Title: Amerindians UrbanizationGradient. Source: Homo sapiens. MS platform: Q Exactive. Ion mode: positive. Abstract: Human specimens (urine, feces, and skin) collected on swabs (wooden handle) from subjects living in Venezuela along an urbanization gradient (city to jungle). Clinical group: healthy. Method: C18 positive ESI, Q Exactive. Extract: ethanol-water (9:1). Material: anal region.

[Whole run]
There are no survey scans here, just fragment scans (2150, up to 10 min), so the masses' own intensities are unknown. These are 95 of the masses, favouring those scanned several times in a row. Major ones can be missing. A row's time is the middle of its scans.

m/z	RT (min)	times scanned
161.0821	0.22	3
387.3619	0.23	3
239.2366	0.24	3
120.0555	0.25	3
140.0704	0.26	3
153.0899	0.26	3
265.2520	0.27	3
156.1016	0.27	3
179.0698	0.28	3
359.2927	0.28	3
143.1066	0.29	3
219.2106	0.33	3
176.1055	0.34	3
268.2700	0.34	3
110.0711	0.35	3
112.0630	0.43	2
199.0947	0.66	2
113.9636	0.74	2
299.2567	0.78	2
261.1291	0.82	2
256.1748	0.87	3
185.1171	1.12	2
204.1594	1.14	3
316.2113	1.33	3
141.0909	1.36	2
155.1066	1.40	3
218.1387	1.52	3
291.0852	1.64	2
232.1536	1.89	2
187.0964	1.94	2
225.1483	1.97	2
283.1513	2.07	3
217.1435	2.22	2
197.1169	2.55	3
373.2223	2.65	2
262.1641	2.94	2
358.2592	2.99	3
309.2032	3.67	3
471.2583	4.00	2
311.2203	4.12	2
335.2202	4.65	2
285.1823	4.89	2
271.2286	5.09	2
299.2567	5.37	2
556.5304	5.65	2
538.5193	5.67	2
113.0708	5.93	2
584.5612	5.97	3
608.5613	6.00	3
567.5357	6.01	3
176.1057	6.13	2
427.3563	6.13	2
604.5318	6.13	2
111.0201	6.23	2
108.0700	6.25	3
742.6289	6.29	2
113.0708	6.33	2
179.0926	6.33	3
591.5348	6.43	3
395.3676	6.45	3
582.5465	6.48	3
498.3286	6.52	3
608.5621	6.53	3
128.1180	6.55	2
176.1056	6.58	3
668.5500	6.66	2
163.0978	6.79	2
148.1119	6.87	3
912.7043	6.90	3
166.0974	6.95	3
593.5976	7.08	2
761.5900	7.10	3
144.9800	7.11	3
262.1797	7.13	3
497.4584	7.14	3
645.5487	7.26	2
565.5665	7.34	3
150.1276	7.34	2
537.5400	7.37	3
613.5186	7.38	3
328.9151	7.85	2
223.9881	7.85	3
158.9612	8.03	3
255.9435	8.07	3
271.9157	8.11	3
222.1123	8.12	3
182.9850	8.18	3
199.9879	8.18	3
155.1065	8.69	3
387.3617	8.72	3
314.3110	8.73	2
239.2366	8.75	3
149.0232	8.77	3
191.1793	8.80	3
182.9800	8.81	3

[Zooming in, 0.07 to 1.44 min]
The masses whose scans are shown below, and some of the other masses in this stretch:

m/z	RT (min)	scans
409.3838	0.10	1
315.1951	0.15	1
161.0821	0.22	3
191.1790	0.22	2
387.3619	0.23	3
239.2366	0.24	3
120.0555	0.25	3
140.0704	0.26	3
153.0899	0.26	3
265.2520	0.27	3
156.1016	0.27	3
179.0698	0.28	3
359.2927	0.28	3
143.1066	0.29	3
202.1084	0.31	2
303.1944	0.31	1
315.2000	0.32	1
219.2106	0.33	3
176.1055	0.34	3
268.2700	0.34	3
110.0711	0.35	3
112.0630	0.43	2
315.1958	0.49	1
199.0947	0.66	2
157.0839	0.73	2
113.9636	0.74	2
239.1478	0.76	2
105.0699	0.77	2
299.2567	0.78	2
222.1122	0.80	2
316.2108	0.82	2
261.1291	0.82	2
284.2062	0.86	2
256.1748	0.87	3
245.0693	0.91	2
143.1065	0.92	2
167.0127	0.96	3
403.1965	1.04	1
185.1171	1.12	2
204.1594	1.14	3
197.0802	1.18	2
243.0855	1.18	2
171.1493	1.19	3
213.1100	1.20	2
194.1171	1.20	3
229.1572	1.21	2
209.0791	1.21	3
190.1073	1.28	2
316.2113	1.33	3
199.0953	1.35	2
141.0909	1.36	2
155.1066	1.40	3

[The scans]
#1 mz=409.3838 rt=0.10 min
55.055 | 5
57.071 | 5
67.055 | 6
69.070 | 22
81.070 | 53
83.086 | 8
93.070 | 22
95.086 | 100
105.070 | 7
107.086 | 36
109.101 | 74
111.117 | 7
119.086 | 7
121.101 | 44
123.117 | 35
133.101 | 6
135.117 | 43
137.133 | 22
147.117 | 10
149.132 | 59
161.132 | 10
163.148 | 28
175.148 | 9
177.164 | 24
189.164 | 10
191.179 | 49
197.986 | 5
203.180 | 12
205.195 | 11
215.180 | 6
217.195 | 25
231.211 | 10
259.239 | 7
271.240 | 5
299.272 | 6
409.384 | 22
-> Fragment formulas: 149.132 C11H17+, 109.101 C8H13+, 95.086 C7H11+. Ion formula C30H49+; adduct and structure open.

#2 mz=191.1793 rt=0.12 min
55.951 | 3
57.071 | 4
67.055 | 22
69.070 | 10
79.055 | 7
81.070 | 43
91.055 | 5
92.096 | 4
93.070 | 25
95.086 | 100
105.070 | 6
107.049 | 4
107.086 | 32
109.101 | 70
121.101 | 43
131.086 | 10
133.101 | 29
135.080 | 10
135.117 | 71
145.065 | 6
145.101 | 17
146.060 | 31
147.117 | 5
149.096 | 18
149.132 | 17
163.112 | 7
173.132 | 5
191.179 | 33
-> Peaks explained: 135.117 C10H15+, 109.101 C8H13+, 95.086 C7H11+. Ion formula C14H23+; adduct and structure open.

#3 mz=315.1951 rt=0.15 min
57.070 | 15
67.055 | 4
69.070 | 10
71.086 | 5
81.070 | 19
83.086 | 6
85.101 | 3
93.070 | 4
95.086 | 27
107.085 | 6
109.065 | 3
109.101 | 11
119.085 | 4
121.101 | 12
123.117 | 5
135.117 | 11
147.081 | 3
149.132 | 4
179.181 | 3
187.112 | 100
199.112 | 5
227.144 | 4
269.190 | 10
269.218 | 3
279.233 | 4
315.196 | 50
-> Assigned ions: 187.112 C13H15O+, 95.086 C7H11+, 81.070 C6H9+. Ion formula C20H27O3+; adduct and structure open.

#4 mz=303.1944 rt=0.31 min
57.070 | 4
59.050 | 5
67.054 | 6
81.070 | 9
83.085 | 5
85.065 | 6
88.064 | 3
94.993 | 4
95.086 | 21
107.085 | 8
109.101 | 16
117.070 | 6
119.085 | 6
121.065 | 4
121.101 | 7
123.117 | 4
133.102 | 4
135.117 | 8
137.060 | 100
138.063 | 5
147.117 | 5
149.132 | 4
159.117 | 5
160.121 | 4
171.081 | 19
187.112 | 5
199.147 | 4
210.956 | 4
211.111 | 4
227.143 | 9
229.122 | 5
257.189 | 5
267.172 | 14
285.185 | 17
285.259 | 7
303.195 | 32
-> Fragment formulas: 137.060 C8H9O2+, 95.086 C7H11+. Ion formula probably C19H27O3+.

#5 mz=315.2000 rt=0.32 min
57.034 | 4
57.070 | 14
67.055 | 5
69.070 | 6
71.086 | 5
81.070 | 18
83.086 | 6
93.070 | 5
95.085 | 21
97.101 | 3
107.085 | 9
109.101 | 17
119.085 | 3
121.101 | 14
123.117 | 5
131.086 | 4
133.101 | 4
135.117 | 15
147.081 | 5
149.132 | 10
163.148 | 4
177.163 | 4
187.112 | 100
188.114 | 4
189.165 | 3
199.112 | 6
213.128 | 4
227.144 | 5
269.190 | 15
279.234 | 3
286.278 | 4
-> By mass alone: 135.117 C10H15+, 109.101 C8H13+, 95.085 C7H11+, 81.070 C6H9+, 57.070 C4H9+.

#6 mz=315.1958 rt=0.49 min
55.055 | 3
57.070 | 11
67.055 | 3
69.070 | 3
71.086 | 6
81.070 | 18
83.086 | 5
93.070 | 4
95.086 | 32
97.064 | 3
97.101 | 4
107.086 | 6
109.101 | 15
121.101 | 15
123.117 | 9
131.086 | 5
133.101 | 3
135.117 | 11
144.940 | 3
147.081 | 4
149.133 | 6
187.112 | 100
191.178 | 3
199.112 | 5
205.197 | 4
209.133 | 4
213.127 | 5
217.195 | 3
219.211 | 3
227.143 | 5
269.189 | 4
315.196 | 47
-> Fragments: 187.112 C13H15O+, 95.086 C7H11+, 81.070 C6H9+. Ion formula C20H27O3+; adduct and structure open. Likely class: Prenol lipids.

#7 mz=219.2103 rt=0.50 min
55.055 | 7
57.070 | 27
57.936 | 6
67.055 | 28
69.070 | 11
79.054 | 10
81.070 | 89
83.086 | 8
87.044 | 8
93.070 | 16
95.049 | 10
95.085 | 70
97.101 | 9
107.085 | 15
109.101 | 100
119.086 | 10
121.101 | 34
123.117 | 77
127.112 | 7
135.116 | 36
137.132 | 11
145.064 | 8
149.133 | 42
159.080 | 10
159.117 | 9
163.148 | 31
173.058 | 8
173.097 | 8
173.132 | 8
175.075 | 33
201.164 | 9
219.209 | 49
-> Fragment formulas: 149.133 C11H17+, 135.116 C10H15+, 123.117 C9H15+, 109.101 C8H13+, 95.085 C7H11+, 81.070 C6H9+. Ion formula C16H27+; adduct and structure open.

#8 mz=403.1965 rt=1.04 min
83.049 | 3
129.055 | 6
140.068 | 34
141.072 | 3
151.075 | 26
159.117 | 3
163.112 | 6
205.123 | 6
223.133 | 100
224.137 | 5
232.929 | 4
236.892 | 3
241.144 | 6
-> Assigned product ions: 223.133 C13H19O3+, 151.075 C9H11O2+, 129.055 C6H9O3+. C19H31O9+; most likely C19H30O9 as [M+H]+. No structure assigned.

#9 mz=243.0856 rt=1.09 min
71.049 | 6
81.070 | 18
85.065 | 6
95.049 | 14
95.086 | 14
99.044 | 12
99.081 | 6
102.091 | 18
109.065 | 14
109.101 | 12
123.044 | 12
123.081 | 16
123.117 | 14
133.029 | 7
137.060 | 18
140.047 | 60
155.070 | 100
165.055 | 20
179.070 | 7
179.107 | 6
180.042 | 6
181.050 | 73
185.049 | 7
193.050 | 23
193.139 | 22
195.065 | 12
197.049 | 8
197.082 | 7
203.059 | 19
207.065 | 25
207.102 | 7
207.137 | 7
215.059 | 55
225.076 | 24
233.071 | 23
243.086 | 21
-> Mass differences fit H2O to 225.076, 2 H2O to 207.065. Fragments: 225.076 C11H13O5+, 207.065 C11H11O4+, 193.050 C10H9O4+, 181.050 C9H9O4+, 165.055 C9H9O3+, 155.070 C8H11O3+. Tentatively 2,3-dihydroxy-1-(4-hydroxy-3,5-dimethoxyphenyl)propan-1-one, COc1cc(C(=O)C(O)CO)cc(OC)c1O (C11H14O6, [M+H]+).
Structure candidates for C11H14O6 [M+H]+, most likely first:
- 2,3-dihydroxy-1-(4-hydroxy-3,5-dimethoxyphenyl)propan-1-one, COc1cc(C(=O)C(O)CO)cc(OC)c1O (0.56)
- methyl 2-hydroxy-2-(4-hydroxy-3,5-dimethoxyphenyl)acetate, COC(=O)C(O)c1cc(OC)c(O)c(OC)c1 (0.04)
- syringylglycerol, COc1cc(C(=O)OCCO)cc(OC)c1O (0.03)
- not listed (0.37)

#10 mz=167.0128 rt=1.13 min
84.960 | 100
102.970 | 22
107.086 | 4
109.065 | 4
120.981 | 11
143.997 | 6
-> Reads as inorganic or metal-containing ion.

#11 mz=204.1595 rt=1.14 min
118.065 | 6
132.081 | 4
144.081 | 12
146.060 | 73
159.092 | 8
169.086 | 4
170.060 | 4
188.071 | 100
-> Ion formula probably C10H22NO3+. A better scan would help confirm this. Some main peaks are unassigned, so the spectrum may be mixed.

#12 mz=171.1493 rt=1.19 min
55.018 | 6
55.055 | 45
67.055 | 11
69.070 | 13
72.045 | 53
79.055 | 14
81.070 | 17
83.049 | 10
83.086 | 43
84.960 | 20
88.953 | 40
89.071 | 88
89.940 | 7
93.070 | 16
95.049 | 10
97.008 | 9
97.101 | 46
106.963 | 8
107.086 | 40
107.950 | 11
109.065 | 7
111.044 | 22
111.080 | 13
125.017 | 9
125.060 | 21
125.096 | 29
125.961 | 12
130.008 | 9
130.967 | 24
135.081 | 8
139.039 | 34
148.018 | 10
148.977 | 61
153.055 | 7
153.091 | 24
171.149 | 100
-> Fragment formulas: 97.101 C7H13+, 89.071 C3H9N2O+, 72.045 C3H6NO+. Ion formula probably C9H19N2O+.

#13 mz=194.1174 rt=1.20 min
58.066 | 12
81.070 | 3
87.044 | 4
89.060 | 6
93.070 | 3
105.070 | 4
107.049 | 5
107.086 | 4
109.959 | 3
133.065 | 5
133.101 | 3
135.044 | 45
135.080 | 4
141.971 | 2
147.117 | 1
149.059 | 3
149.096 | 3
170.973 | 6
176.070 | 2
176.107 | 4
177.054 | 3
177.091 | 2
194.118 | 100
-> Mass differences fit C3H9N to 135.044. Assigned ions: 135.044 C8H7O2+, 133.065 C9H9O+, 107.049 C7H7O+, 58.066 C3H8N+. C11H16NO2+; most likely C11H15NO2 as [M+H]+. No structure assigned.

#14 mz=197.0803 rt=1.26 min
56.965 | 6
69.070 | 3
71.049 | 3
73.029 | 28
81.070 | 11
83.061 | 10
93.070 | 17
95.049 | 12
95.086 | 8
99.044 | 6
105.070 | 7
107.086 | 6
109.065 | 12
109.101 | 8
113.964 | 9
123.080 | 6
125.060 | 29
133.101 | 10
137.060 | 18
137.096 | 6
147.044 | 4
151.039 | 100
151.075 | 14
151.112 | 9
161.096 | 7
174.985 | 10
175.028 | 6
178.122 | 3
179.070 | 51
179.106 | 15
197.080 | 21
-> Mass differences fit H2O to 179.070, CH2O2 to 151.075, C2H6O to 151.039, C2H4O2 to 137.060. Fragments: 179.070 C10H11O3+, 151.039 C8H7O3+, 137.060 C8H9O2+, 125.060 C7H9O2+, 93.070 C7H9+, 73.029 C3H5O2+. Tentatively beta-Hydroxypropiovanillone, COc1cc(C(=O)CCO)ccc1O (C10H12O4, [M+H]+).
Structure candidates for C10H12O4 [M+H]+, most likely first:
- beta-Hydroxypropiovanillone, COc1cc(C(=O)CCO)ccc1O (0.61)
- 2,4'-dihydroxy-3'-methoxypropiophenone, COc1cc(C(=O)C(C)O)ccc1O (0.03)
- not listed (0.36)

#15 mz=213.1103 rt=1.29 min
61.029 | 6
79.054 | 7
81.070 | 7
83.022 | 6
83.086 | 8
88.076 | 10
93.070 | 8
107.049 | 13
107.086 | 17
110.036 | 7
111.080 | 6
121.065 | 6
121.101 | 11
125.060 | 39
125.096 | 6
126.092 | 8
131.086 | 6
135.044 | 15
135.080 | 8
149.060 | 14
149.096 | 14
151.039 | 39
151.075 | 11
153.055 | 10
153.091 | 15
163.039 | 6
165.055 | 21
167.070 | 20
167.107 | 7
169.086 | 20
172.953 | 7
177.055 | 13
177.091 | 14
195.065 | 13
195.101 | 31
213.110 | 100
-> By mass alone: 153.055 C8H9O3+, 107.086 C8H11+, 93.070 C7H9+, 88.076 C4H10NO+, 83.086 C6H11+.

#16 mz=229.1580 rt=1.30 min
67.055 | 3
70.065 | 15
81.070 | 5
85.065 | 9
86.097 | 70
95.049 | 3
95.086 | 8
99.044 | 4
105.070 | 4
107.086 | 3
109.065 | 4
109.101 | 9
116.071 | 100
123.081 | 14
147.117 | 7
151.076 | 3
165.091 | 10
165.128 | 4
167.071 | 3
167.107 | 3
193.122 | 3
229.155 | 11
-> By mass alone: 147.117 C11H15+, 109.101 C8H13+, 95.086 C7H11+.

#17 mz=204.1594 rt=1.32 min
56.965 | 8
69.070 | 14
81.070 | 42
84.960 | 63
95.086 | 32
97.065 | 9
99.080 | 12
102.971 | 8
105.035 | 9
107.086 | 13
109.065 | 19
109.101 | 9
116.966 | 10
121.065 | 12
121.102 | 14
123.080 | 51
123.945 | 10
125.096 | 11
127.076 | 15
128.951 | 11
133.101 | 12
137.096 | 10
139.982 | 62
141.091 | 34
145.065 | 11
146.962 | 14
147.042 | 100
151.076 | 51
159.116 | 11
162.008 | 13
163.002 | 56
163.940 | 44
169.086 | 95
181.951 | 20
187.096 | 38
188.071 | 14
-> Fragment formulas: 141.091 C8H13O2+, 123.080 C8H11O+, 95.086 C7H11+, 81.070 C6H9+. C10H22NO3+; most likely C10H18O3 as [M+NH4]+. No structure assigned. Some main peaks are unassigned, so the spectrum may be mixed.

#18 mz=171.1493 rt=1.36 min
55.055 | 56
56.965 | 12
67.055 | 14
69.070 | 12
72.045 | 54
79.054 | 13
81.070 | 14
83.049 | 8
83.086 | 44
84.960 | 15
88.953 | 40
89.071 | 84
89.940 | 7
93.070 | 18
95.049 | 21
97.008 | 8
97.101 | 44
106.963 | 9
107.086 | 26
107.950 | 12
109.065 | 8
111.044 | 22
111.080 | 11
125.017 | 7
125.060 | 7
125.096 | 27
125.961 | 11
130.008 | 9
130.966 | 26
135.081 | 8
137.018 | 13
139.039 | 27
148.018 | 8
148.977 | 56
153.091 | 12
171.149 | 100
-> Fragment formulas: 89.071 C3H9N2O+, 72.045 C3H6NO+, 55.055 C4H7+. Ion formula probably C9H19N2O+.

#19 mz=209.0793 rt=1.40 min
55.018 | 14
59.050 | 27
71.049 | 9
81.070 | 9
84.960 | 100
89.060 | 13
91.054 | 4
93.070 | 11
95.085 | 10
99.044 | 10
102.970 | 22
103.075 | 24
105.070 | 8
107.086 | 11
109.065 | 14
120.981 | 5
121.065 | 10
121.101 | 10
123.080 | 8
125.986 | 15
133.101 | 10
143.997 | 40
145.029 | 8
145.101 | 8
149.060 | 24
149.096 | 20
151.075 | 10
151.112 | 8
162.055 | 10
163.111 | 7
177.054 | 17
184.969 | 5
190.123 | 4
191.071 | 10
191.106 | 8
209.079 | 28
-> Mass differences fit CH4O to 177.054. Ion formula probably C11H13O4+. A better scan would help confirm this.

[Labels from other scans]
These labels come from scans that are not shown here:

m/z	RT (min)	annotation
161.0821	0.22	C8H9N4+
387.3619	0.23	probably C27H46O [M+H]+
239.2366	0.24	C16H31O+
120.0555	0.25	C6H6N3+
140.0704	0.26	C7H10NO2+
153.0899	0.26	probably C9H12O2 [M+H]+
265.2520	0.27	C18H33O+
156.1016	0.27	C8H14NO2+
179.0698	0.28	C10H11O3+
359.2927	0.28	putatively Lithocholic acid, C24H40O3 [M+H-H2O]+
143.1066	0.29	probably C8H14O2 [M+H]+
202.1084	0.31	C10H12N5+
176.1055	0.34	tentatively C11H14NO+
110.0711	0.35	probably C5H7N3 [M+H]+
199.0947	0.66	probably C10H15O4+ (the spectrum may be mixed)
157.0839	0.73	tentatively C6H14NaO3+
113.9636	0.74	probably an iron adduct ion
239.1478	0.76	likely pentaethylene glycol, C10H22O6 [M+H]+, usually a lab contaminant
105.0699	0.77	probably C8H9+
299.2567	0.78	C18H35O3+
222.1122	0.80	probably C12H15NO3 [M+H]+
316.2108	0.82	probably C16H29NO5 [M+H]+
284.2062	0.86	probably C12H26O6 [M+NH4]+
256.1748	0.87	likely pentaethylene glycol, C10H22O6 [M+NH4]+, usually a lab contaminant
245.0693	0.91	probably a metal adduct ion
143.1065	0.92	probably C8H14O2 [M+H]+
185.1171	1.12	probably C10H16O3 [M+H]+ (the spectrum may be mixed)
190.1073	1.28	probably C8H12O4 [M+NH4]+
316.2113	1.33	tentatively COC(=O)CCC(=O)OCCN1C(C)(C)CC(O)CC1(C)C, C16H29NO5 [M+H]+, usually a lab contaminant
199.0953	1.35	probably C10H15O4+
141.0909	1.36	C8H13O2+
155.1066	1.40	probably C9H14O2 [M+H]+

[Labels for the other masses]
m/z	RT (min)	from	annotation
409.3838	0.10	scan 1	C30H49+
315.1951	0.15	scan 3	C20H27O3+
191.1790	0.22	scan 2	C14H23+
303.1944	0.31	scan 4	tentatively C19H27O3+
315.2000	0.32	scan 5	unlabelled
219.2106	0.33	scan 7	C16H27+
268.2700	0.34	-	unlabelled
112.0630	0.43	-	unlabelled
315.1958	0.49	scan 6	C20H27O3+
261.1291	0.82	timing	probably [M+Na]+ of the molecule that gives 239.1478 (likely pentaethylene glycol), usually a lab contaminant
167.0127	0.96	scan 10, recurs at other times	probably an inorganic or metal-containing ion (perhaps background, or a peak's tail)
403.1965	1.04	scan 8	probably C19H30O9 [M+H]+
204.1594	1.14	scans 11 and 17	probably C10H18O3 [M+NH4]+ (the spectrum may be mixed)
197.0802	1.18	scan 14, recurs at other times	tentatively beta-Hydroxypropiovanillone, C10H12O4 [M+H]+ (perhaps background, or a peak's tail)
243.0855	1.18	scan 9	tentatively 2,3-dihydroxy-1-(4-hydroxy-3,5-dimethoxyphenyl)propan-1-one, C11H14O6 [M+H]+
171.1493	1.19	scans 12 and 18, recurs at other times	tentatively C9H19N2O+ (perhaps background, or a peak's tail)
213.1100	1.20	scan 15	unlabelled
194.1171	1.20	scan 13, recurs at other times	probably C11H15NO2 [M+H]+ (perhaps background, or a peak's tail)
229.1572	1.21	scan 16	unlabelled
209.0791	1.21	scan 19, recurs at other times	tentatively C11H13O4+ (perhaps background, or a peak's tail)

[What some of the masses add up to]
- At 0.76 min, 2 masses probably come from one molecule, likely pentaethylene glycol (C10H22O6), usually a lab contaminant: 239.1478 [M+H]+ and 261.1291 [M+Na]+.